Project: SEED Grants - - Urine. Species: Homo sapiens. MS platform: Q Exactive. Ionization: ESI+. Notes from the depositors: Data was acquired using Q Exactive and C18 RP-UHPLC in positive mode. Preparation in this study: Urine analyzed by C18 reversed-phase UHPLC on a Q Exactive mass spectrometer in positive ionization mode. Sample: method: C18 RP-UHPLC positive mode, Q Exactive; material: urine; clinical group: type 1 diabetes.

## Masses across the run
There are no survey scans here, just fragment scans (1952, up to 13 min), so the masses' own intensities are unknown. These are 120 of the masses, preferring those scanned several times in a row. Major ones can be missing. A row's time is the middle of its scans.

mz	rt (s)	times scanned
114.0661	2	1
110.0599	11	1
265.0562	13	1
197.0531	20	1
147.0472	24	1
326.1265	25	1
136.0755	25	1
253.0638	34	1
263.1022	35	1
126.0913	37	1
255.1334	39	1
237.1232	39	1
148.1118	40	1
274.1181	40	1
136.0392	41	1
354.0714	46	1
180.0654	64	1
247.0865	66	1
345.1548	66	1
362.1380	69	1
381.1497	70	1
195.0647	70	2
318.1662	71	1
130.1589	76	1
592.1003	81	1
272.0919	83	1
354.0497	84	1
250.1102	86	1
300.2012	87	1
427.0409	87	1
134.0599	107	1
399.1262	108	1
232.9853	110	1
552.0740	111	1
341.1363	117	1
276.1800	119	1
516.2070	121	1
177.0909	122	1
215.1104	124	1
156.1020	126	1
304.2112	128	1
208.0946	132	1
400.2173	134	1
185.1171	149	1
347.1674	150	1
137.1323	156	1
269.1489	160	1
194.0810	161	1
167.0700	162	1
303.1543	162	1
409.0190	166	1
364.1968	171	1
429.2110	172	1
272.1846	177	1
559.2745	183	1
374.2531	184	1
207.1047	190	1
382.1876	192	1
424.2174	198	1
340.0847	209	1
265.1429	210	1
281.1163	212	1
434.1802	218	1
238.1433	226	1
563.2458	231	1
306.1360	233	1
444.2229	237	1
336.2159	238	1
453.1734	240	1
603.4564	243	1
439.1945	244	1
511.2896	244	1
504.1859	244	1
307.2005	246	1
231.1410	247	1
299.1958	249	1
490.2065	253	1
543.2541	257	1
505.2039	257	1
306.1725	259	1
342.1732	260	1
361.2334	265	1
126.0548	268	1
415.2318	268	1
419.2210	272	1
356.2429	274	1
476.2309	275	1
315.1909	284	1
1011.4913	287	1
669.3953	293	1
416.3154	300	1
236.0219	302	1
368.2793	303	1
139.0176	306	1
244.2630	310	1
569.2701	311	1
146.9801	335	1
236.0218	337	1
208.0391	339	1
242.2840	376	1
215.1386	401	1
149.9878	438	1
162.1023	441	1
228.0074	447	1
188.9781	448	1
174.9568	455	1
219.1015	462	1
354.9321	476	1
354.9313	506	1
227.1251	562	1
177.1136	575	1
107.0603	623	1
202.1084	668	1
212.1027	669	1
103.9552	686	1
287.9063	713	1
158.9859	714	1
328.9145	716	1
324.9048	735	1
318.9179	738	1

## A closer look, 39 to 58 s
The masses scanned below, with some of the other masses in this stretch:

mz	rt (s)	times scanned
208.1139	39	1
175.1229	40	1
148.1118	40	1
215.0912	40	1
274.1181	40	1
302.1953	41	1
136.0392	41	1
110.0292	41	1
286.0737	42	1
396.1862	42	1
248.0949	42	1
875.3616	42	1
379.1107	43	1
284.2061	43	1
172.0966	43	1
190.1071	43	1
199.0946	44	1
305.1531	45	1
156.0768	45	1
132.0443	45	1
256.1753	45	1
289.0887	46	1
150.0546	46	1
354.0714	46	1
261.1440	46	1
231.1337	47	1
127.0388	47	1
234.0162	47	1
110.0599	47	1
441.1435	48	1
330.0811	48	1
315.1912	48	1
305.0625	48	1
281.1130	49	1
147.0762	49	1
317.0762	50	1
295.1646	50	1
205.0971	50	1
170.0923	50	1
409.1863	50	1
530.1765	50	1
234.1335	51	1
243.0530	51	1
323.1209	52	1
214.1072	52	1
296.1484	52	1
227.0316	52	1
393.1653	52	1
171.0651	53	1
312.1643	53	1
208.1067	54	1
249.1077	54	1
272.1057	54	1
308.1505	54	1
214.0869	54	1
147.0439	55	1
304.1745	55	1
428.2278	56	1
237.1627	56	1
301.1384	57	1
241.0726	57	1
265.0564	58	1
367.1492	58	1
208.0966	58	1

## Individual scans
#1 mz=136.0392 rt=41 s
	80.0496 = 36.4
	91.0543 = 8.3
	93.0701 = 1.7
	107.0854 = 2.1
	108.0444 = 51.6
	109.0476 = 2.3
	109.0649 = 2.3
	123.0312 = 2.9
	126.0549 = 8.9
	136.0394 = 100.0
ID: [M+H-H2O]+ of C7H7NO3; best candidate, uncertain: 5-Aminosalicylic acid, Nc1ccc(O)c(C(=O)O)c1.
Chance of each structure for C7H7NO3 [M+H-H2O]+:
- 65% 5-Aminosalicylic acid, Nc1ccc(O)c(C(=O)O)c1
- 6% 3-Hydroxyanthranilic acid, Nc1c(O)cccc1C(=O)O
- 4% 3-aminosalicylic acid, Nc1cccc(C(=O)O)c1O
- 25% not listed
Annotated peaks:
- 80.0496 C5H6N+ (loss of C2O2)
- 108.0444 C6H6NO+ (loss of CO)
- 136.0394 precursor

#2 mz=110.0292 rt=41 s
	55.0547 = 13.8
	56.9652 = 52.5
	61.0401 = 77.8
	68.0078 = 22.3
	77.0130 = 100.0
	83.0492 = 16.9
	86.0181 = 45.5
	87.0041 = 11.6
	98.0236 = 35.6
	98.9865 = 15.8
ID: Not annotated.

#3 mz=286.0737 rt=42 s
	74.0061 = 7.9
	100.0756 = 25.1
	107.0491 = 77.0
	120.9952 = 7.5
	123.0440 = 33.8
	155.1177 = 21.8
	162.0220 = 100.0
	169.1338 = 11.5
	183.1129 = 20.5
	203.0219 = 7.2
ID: Likely formula C12H15NO5S ([M+H]+, ion C12H16NO5S+).
Annotated peaks:
- 74.0061 C2H4NS+
- 100.0756 C5H10NO+
- 107.0491 C7H7O+
- 120.9952 C3H5O3S+
- 123.0440 C7H7O2+
- 162.0220 C5H8NO3S+

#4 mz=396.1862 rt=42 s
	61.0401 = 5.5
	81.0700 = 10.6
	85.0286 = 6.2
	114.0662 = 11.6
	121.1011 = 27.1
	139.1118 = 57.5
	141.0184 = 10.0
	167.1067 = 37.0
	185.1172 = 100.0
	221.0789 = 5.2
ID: Likely formula C16H26O10 ([M+NH4]+, ion C16H30NO10+).
Annotated peaks:
- 81.0700 C6H9+
- 85.0286 C4H5O2+
- 121.1011 C9H13+
- 139.1118 C9H15O+
- 141.0184 C6H5O4+
- 167.1067 C10H15O2+
- 185.1172 C10H17O3+

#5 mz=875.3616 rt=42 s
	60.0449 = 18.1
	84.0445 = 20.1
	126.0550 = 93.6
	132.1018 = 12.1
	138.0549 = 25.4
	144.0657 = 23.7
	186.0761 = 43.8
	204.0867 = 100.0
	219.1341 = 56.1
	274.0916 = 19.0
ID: Ion formula probably C34H59N4O22+.
Annotated peaks:
- 60.0449 C2H6NO+
- 84.0445 C4H6NO+
- 126.0550 C6H8NO2+
- 132.1018 C6H14NO2+
- 138.0549 C7H8NO2+
- 144.0657 C6H10NO3+
- 186.0761 C8H12NO4+
- 204.0867 C8H14NO5+
- 219.1341 C9H19N2O4+
- 274.0916 C11H16NO7+

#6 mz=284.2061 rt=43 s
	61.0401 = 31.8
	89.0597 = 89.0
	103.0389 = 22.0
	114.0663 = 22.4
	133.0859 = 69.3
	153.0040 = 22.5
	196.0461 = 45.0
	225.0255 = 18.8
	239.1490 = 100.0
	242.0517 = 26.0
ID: Likely formula C12H26O6 ([M+NH4]+, ion C12H30NO6+). This scan alone may not settle the call.
Annotated peaks:
- 89.0597 C4H9O2+
- 103.0389 C4H7O3+
- 133.0859 C6H13O3+
- 239.1490 C10H23O6+ (loss of C2H7N)

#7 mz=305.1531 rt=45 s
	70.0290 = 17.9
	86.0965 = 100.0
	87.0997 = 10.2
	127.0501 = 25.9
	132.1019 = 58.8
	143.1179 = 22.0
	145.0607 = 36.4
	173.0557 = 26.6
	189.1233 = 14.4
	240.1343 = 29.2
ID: By mass alone: 173.0557 C6H9N2O4+, 145.0607 C5H9N2O3+, 143.1179 C7H15N2O+, 132.1019 C6H14NO2+, 127.0501 C5H7N2O2+, 86.0965 C5H12N+, 70.0290 C3H4NO+. Possible markers: 86.0965 (leucine or isoleucine immonium). Tentative formulas, best first: C13H25N2O4S+, score 0.14.

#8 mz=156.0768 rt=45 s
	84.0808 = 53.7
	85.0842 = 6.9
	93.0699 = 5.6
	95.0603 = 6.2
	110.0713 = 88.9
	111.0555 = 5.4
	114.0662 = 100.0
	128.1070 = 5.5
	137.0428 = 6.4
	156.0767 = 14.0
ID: Likely formula C6H9N3O2 ([M+H]+, ion C6H10N3O2+).
Chance of each structure for C6H9N3O2 [M+H]+:
- 24% histidine, NC(Cc1c[nH]cn1)C(=O)O
- 76% not listed
Annotated peaks:
- 84.0808 C5H10N+ (loss of CN2O2)
- 95.0603 C5H7N2+ (loss of CH3NO2)
- 110.0713 C5H8N3+ (loss of CH2O2)
- 111.0555 C5H7N2O+ (loss of CH3NO)
- 114.0662 C4H8N3O+ (loss of C2H2O)
- 156.0767 precursor

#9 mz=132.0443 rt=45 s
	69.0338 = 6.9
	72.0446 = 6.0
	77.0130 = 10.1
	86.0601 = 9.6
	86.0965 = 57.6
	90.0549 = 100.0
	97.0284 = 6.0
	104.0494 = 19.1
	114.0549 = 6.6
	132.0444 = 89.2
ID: Ion formula C8H6NO+; adduct and structure open. This ion alone may not settle the call. Some main peaks are unassigned, so the spectrum may be mixed.

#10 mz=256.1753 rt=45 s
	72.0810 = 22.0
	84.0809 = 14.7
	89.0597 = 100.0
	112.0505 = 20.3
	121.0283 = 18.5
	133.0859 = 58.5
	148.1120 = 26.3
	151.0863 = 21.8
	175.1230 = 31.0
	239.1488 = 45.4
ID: Ion formula C10H26NO6+; adduct and structure open.
Annotated peaks:
- 89.0597 C4H9O2+
- 133.0859 C6H13O3+
- 239.1488 C10H23O6+ (loss of NH3)

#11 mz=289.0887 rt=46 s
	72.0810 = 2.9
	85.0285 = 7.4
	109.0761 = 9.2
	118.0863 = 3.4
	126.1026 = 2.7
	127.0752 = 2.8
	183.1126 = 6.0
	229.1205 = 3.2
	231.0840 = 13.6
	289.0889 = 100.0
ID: By mass alone: 127.0752 C7H11O2+, 126.1026 C6H12N3+, 85.0285 C4H5O2+, 72.0810 C4H10N+.

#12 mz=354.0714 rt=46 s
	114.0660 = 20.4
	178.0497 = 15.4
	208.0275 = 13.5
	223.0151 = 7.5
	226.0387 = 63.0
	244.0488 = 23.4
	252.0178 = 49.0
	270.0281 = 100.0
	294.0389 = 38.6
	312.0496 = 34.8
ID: By mass alone: 114.0660 C4H8N3O+.

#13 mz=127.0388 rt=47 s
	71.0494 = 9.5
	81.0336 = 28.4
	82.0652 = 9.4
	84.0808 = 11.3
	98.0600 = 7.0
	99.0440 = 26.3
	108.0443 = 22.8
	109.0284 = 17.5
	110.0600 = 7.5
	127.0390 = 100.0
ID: Neutral losses: H2O to 109.0284, CO to 99.0440, CH2O2 to 81.0336. By mass alone: 109.0284 C6H5O2+, 99.0440 C5H7O2+, 81.0336 C5H5O+, 71.0494 C4H7O+.

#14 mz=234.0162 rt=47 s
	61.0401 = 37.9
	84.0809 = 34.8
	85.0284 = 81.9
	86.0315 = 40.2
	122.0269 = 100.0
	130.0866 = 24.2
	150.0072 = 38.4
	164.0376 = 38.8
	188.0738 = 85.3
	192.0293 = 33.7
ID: By mass alone: 85.0284 C4H5O2+.

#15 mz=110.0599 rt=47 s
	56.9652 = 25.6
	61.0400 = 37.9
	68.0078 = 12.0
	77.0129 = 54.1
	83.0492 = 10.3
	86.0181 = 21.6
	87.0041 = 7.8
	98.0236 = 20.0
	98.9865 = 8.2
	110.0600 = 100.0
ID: Ion formula probably C6H8NO+. Some main peaks are unassigned, so the spectrum may be mixed.

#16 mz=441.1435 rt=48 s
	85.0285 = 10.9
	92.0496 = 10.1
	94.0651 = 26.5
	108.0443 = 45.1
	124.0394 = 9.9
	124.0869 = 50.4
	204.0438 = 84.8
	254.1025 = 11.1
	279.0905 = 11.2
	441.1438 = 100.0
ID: Likely Cc1cc(C)nc(NS(=O)(=O)c2ccc(NC3OC(CO)C(O)C(O)C3O)cc2)n1 (C18H24N4O7S, [M+H]+).
Chance of each structure for C18H24N4O7S [M+H]+:
- 72% Cc1cc(C)nc(NS(=O)(=O)c2ccc(NC3OC(CO)C(O)C(O)C3O)cc2)n1
- 28% not listed
Annotated peaks:
- 85.0285 C4H5O2+
- 92.0496 C6H6N+
- 94.0651 C6H8N+
- 108.0443 C6H6NO+
- 124.0394 C6H6NO2+
- 124.0869 C6H10N3+ (*Nc1nc(C)cc(C)n1)
- 254.1025 C12H16NO5+ (*c1ccc(NC2OC(CO)C(O)C(O)C2O)cc1)
- 279.0905 C12H15N4O2S+ (*Nc1ccc(S(=O)(=O)Nc2nc(C)cc(C)n2)cc1)
- 441.1438 precursor

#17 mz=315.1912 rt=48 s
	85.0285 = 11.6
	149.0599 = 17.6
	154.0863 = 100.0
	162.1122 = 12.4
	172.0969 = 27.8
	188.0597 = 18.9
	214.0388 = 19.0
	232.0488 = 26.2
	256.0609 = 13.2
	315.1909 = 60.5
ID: Ion formula probably C15H27N2O5+. This scan alone may not settle the call.
Annotated peaks:
- 85.0285 C4H5O2+
- 149.0599 C9H9O2+
- 154.0863 C8H12NO2+
- 162.1122 C7H16NO3+
- 172.0969 C8H14NO3+
- 315.1909 precursor

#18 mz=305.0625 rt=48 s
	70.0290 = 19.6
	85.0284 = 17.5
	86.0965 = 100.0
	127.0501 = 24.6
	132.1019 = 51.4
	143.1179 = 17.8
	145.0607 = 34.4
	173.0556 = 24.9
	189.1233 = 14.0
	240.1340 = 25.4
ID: By mass alone: 173.0556 C6H9N2O4+, 145.0607 C5H9N2O3+, 127.0501 C5H7N2O2+, 86.0965 C5H12N+, 85.0284 C4H5O2+, 70.0290 C3H4NO+. Possible markers: 86.0965 (leucine or isoleucine immonium). Tentative formulas, best first: C11H17N2O4S2+, score 0.08.

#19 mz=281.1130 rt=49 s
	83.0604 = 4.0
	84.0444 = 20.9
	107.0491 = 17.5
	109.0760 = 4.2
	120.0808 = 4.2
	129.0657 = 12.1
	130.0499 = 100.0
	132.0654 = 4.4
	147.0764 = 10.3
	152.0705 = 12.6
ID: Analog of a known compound (NC(=O)CCC(NC(=O)CCc1ccccc1)C(=O)O); mass difference +1.9793, +O -CH2. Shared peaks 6, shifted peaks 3. Formula C13H16N2O5, [M+H]+. Treat the relationship as a lead only.
Annotated peaks:
- 83.0604 C4H7N2+
- 84.0444 C4H6NO+
- 107.0491 C7H7O+
- 129.0657 C5H9N2O2+
- 130.0499 C5H8NO3+
- 147.0764 C5H11N2O3+
- 152.0705 C8H10NO2+

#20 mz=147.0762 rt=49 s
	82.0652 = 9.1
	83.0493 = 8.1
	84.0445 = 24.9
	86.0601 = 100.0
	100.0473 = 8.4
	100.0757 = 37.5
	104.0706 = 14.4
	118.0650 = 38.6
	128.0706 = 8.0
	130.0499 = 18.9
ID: Ion formula C5H11N2O3+; adduct and structure open.
Annotated peaks:
- 84.0445 C4H6NO+ (loss of CH5NO2)
- 86.0601 C4H8NO+ (loss of CH3NO2)
- 104.0706 C4H10NO2+ (loss of HNCO)
- 130.0499 C5H8NO3+ (loss of NH3)

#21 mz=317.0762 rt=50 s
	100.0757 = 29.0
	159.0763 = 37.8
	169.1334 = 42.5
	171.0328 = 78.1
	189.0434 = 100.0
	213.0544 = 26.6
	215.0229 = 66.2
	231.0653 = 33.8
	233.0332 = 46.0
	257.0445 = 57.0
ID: By mass alone: 159.0763 C6H11N2O3+, 100.0757 C5H10NO+.

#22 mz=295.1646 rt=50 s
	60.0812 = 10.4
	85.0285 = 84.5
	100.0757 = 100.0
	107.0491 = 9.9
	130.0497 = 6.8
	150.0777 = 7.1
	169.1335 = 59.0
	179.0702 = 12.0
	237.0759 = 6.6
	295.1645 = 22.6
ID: Tentative formulas, best first: C15H23N2O4+, score 0.89. The first would be C15H22N2O4 as [M+H]+. Assuming C15H23N2O4+: fragment formulas: 179.0702 C10H11O3+, 169.1335 C9H17N2O+, 130.0497 C5H8NO3+, 107.0491 C7H7O+, 100.0757 C5H10NO+, 85.0285 C4H5O2+, 60.0812 C3H10N+.

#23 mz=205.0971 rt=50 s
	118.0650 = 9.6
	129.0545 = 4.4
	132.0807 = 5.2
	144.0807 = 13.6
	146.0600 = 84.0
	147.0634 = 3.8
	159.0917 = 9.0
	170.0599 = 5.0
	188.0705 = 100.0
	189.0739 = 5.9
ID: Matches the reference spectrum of Tryptophan. Formula C11H12N2O2, ion [M+H]+, structure NC(Cc1c[nH]c2ccccc12)C(=O)O. Ambiguous: O=C(O)CNCc1c[nH]c2ccccc12 fits too.
Annotated peaks:
- 118.0650 C8H8N+ (loss of C3H5NO2)
- 132.0807 C9H10N+ (loss of C2H3NO2)
- 144.0807 C10H10N+ (loss of CH3NO2)
- 146.0600 C9H8NO+ (loss of C2H5NO)
- 159.0917 C10H11N2+ (loss of CH2O2)
- 170.0599 C11H8NO+ (loss of H2O + NH3)
- 188.0705 C11H10NO2+ (loss of NH3)

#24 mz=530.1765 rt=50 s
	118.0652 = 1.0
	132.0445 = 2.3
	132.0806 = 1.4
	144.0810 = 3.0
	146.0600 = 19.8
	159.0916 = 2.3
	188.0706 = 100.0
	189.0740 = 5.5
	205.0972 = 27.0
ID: Tentative formulas, best first: C25H28N3O10+, score 0.25.

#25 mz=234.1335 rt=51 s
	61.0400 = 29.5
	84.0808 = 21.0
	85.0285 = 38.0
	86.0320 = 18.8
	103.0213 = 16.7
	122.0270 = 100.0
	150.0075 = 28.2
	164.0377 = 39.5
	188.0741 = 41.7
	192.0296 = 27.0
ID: Ion formula C10H20NO5+; adduct and structure open. This scan alone may not settle the call. Some main peaks are unassigned, so the spectrum may be mixed.

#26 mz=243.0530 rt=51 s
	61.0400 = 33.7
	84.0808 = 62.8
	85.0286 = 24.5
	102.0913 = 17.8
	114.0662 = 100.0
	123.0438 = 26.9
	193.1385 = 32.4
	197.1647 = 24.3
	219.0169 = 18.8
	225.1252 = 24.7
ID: Elutes with scan 23, and together they fit one molecule, C11H12N2O2, as [M+H]+ there and [M+K]+ here. The ion is then C11H12KN2O2+.

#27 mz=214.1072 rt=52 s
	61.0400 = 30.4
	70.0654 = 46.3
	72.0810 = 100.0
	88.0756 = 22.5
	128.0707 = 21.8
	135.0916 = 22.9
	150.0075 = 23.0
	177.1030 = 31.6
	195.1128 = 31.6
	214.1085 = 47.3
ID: Likely formula C10H15NO4 ([M+H]+, ion C10H16NO4+).
Annotated peaks:
- 70.0654 C4H8N+
- 72.0810 C4H10N+
- 88.0756 C4H10NO+
- 128.0707 C6H10NO2+ (loss of C4H6O2)
- 214.1085 precursor

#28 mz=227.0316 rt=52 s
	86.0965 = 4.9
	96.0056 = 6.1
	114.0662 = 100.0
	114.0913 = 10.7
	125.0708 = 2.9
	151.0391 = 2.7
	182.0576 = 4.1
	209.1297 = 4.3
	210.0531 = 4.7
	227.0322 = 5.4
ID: Not annotated.

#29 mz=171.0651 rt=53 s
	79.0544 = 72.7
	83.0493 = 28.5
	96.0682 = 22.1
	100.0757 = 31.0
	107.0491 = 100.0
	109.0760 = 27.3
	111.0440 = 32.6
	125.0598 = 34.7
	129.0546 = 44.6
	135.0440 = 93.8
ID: [M+H]+ of C8H10O4; best candidate, uncertain: 3,4-dihydroxyphenylglycol, OCC(O)c1ccc(O)c(O)c1.
Chance of each structure for C8H10O4 [M+H]+:
- 60% 3,4-dihydroxyphenylglycol, OCC(O)c1ccc(O)c(O)c1
- 8% 1,6-Dihydroxy-4-methylcyclohexa-2,4-diene-1-carboxylic acid, CC1=CC(O)C(O)(C(=O)O)C=C1
- 4% 1,6-dihydroxy-2-methylcyclohexa-2,4-dienecarboxylic acid, CC1=CC=CC(O)C1(O)C(=O)O
- 28% not listed
Annotated peaks:
- 79.0544 C6H7+ (loss of C2H4O4)
- 83.0493 C5H7O+ (loss of C3H4O3)
- 107.0491 C7H7O+ (loss of CH2O2 + H2O)
- 111.0440 C6H7O2+ (loss of C2H4O2)
- 125.0598 C7H9O2+ (loss of CH2O2)
- 129.0546 C6H9O3+ (loss of C2H2O)
- 135.0440 C8H7O2+ (loss of 2 H2O)

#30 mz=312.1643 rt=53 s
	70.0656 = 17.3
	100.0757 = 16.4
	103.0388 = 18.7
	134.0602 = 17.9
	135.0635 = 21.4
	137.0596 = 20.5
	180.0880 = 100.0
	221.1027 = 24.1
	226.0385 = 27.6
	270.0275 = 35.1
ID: Ion formula probably C12H26NO8+. This scan alone may not settle the call.

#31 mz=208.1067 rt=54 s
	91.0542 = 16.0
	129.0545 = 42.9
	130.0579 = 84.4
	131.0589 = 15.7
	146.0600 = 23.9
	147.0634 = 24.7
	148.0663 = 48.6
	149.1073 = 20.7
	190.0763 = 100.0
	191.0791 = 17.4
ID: By mass alone: 149.1073 C9H13N2+, 129.0545 C6H9O3+, 91.0542 C7H7+. Possible markers: 91.0542 (benzyl or tropylium).

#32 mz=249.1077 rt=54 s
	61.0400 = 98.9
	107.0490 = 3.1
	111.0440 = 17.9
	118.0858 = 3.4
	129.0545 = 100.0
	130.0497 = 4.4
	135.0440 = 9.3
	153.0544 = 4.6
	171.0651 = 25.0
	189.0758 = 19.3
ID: Likely formula C9H16N2O6 ([M+H]+, ion C9H17N2O6+).
Annotated peaks:
- 111.0440 C6H7O2+
- 129.0545 C6H9O3+
- 130.0497 C5H8NO3+
- 135.0440 C8H7O2+
- 153.0544 C8H9O3+
- 171.0651 C8H11O4+ (loss of CH6N2O2)
- 189.0758 C8H13O5+ (loss of CH4N2O)

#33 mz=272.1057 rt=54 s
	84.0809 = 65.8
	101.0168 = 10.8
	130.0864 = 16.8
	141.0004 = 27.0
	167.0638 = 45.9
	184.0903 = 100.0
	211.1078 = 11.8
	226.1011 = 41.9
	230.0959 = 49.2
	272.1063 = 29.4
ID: Likely formula C11H17N3O3S ([M+H]+, ion C11H18N3O3S+).
Annotated peaks:
- 84.0809 C5H10N+
- 101.0168 C3H5N2S+
- 130.0864 C6H12NO2+
- 141.0004 C6H5O2S+
- 167.0638 C8H11N2S+
- 184.0903 C8H14N3S+ (loss of C3H4O3)
- 211.1078 C10H15N2O3+ (loss of CH3NS)
- 226.1011 C10H16N3OS+ (loss of CH2O2)
- 230.0959 C9H16N3O2S+ (loss of C2H2O)
- 272.1063 precursor

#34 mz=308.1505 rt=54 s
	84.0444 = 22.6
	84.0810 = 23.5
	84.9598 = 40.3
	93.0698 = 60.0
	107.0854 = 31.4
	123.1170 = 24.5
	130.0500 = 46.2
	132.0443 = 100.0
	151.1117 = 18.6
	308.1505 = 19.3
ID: By mass alone: 151.1117 C10H15O+, 130.0500 C5H8NO3+, 123.1170 C9H15+, 107.0854 C8H11+, 93.0698 C7H9+, 84.0810 C5H10N+, 84.0444 C4H6NO+. Possible markers: 84.0810 (lysine or pipecolate immonium), 84.0444 (glutamate or glutamine fragment).

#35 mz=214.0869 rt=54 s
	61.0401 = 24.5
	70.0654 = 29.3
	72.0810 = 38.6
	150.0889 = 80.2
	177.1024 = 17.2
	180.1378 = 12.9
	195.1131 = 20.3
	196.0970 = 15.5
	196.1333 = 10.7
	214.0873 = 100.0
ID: Ion formula probably C8H17NNaO2S+. This ion alone may not settle the call.
Annotated peaks:
- 70.0654 C4H8N+
- 72.0810 C4H10N+
- 150.0889 C7H13NNaO+ (loss of CH4OS)
- 214.0873 precursor

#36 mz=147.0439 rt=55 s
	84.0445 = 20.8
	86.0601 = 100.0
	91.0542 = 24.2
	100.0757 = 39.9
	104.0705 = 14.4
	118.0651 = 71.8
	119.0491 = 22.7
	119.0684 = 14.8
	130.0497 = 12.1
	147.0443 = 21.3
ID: Ion formula probably C9H7O2+. This scan alone may not settle the call. Some main peaks are unassigned, so the spectrum may be mixed.

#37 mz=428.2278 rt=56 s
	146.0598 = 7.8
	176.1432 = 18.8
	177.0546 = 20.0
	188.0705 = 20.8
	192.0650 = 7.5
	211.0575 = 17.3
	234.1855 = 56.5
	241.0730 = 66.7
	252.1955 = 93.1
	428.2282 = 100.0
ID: Ion formula probably C21H34NO8+.
Annotated peaks:
- 146.0598 C9H8NO+
- 176.1432 C12H18N+
- 177.0546 C10H9O3+
- 188.0705 C11H10NO2+
- 192.0650 C10H10NO3+
- 234.1855 C15H24NO+
- 252.1955 C15H26NO2+
- 428.2282 precursor

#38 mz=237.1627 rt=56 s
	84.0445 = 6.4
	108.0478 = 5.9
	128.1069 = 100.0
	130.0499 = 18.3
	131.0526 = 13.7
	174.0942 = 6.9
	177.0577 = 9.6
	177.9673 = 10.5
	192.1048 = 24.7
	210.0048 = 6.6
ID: Neutral losses: C2H7N to 192.1048. Tentative formulas, best first: C10H25N2O2S+, score 0.13.

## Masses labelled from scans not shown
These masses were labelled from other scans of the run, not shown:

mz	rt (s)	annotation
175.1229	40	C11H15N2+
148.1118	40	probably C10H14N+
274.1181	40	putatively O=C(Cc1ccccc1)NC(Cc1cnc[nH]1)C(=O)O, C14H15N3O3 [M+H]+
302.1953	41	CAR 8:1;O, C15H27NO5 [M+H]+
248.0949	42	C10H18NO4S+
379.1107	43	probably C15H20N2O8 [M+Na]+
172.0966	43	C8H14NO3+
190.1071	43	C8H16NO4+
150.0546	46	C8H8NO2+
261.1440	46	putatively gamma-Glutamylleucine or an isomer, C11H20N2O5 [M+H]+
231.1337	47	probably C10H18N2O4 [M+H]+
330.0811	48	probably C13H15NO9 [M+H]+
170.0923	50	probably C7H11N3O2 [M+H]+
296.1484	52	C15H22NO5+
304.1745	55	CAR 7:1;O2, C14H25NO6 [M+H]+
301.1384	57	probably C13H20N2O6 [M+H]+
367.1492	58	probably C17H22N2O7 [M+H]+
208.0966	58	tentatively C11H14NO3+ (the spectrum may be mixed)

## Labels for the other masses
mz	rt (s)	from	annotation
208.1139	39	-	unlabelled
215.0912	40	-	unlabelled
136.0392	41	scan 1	tentatively 5-Aminosalicylic acid, C7H7NO3 [M+H-H2O]+
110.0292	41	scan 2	unlabelled
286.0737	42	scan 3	probably C12H15NO5S [M+H]+
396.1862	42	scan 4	probably C16H26O10 [M+NH4]+
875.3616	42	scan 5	tentatively C34H59N4O22+
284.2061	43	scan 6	probably C12H26O6 [M+NH4]+
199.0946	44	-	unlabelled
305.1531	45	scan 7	unlabelled
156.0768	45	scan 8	probably C6H9N3O2 [M+H]+
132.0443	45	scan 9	probably C8H6NO+ (the spectrum may be mixed)
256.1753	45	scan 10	C10H26NO6+
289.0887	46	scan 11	unlabelled
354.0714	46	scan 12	unlabelled
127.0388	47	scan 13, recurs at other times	unlabelled (perhaps background, or a peak's tail)
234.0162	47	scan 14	unlabelled
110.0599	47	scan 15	tentatively C6H8NO+ (the spectrum may be mixed)
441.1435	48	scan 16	likely Cc1cc(C)nc(NS(=O)(=O)c2ccc(NC3OC(CO)C(O)C(O)C3O)cc2)n1, C18H24N4O7S [M+H]+
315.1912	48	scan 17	tentatively C15H27N2O5+
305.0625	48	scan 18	unlabelled
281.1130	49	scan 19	probably C13H16N2O5 [M+H]+
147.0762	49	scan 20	C5H11N2O3+
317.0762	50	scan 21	unlabelled
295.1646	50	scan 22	unlabelled
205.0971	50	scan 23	putatively Tryptophan or an isomer, C11H12N2O2 [M+H]+
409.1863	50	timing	probably [2M+H]+ of the molecule that gives 205.0971 (putatively Tryptophan or an isomer)
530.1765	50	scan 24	unlabelled
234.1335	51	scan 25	probably C10H20NO5+ (the spectrum may be mixed)
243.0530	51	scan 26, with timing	probably [M+K]+ of the molecule that gives 205.0971 (putatively Tryptophan or an isomer)
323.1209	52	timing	probably [M+Na]+ of the molecule that gives 301.1384 (C13H20N2O6)
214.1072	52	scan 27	probably C10H15NO4 [M+H]+
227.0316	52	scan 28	unlabelled
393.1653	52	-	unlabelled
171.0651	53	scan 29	tentatively 3,4-dihydroxyphenylglycol, C8H10O4 [M+H]+
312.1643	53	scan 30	tentatively C12H26NO8+
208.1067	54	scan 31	unlabelled
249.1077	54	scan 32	probably C9H16N2O6 [M+H]+
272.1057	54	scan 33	probably C11H17N3O3S [M+H]+
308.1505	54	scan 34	unlabelled
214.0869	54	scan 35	tentatively C8H17NNaO2S+
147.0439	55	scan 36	tentatively C9H7O2+ (the spectrum may be mixed)
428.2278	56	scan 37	tentatively C21H34NO8+
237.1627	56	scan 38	unlabelled
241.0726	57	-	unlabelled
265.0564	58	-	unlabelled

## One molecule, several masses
- At 50 s, 3 masses probably come from one molecule, putatively Tryptophan or an isomer (C11H12N2O2): 205.0971 [M+H]+, 243.0530 [M+K]+ and 409.1863 [2M+H]+.
- At 57 s, 2 masses probably come from one molecule, C13H20N2O6: 301.1384 [M+H]+ and 323.1209 [M+Na]+.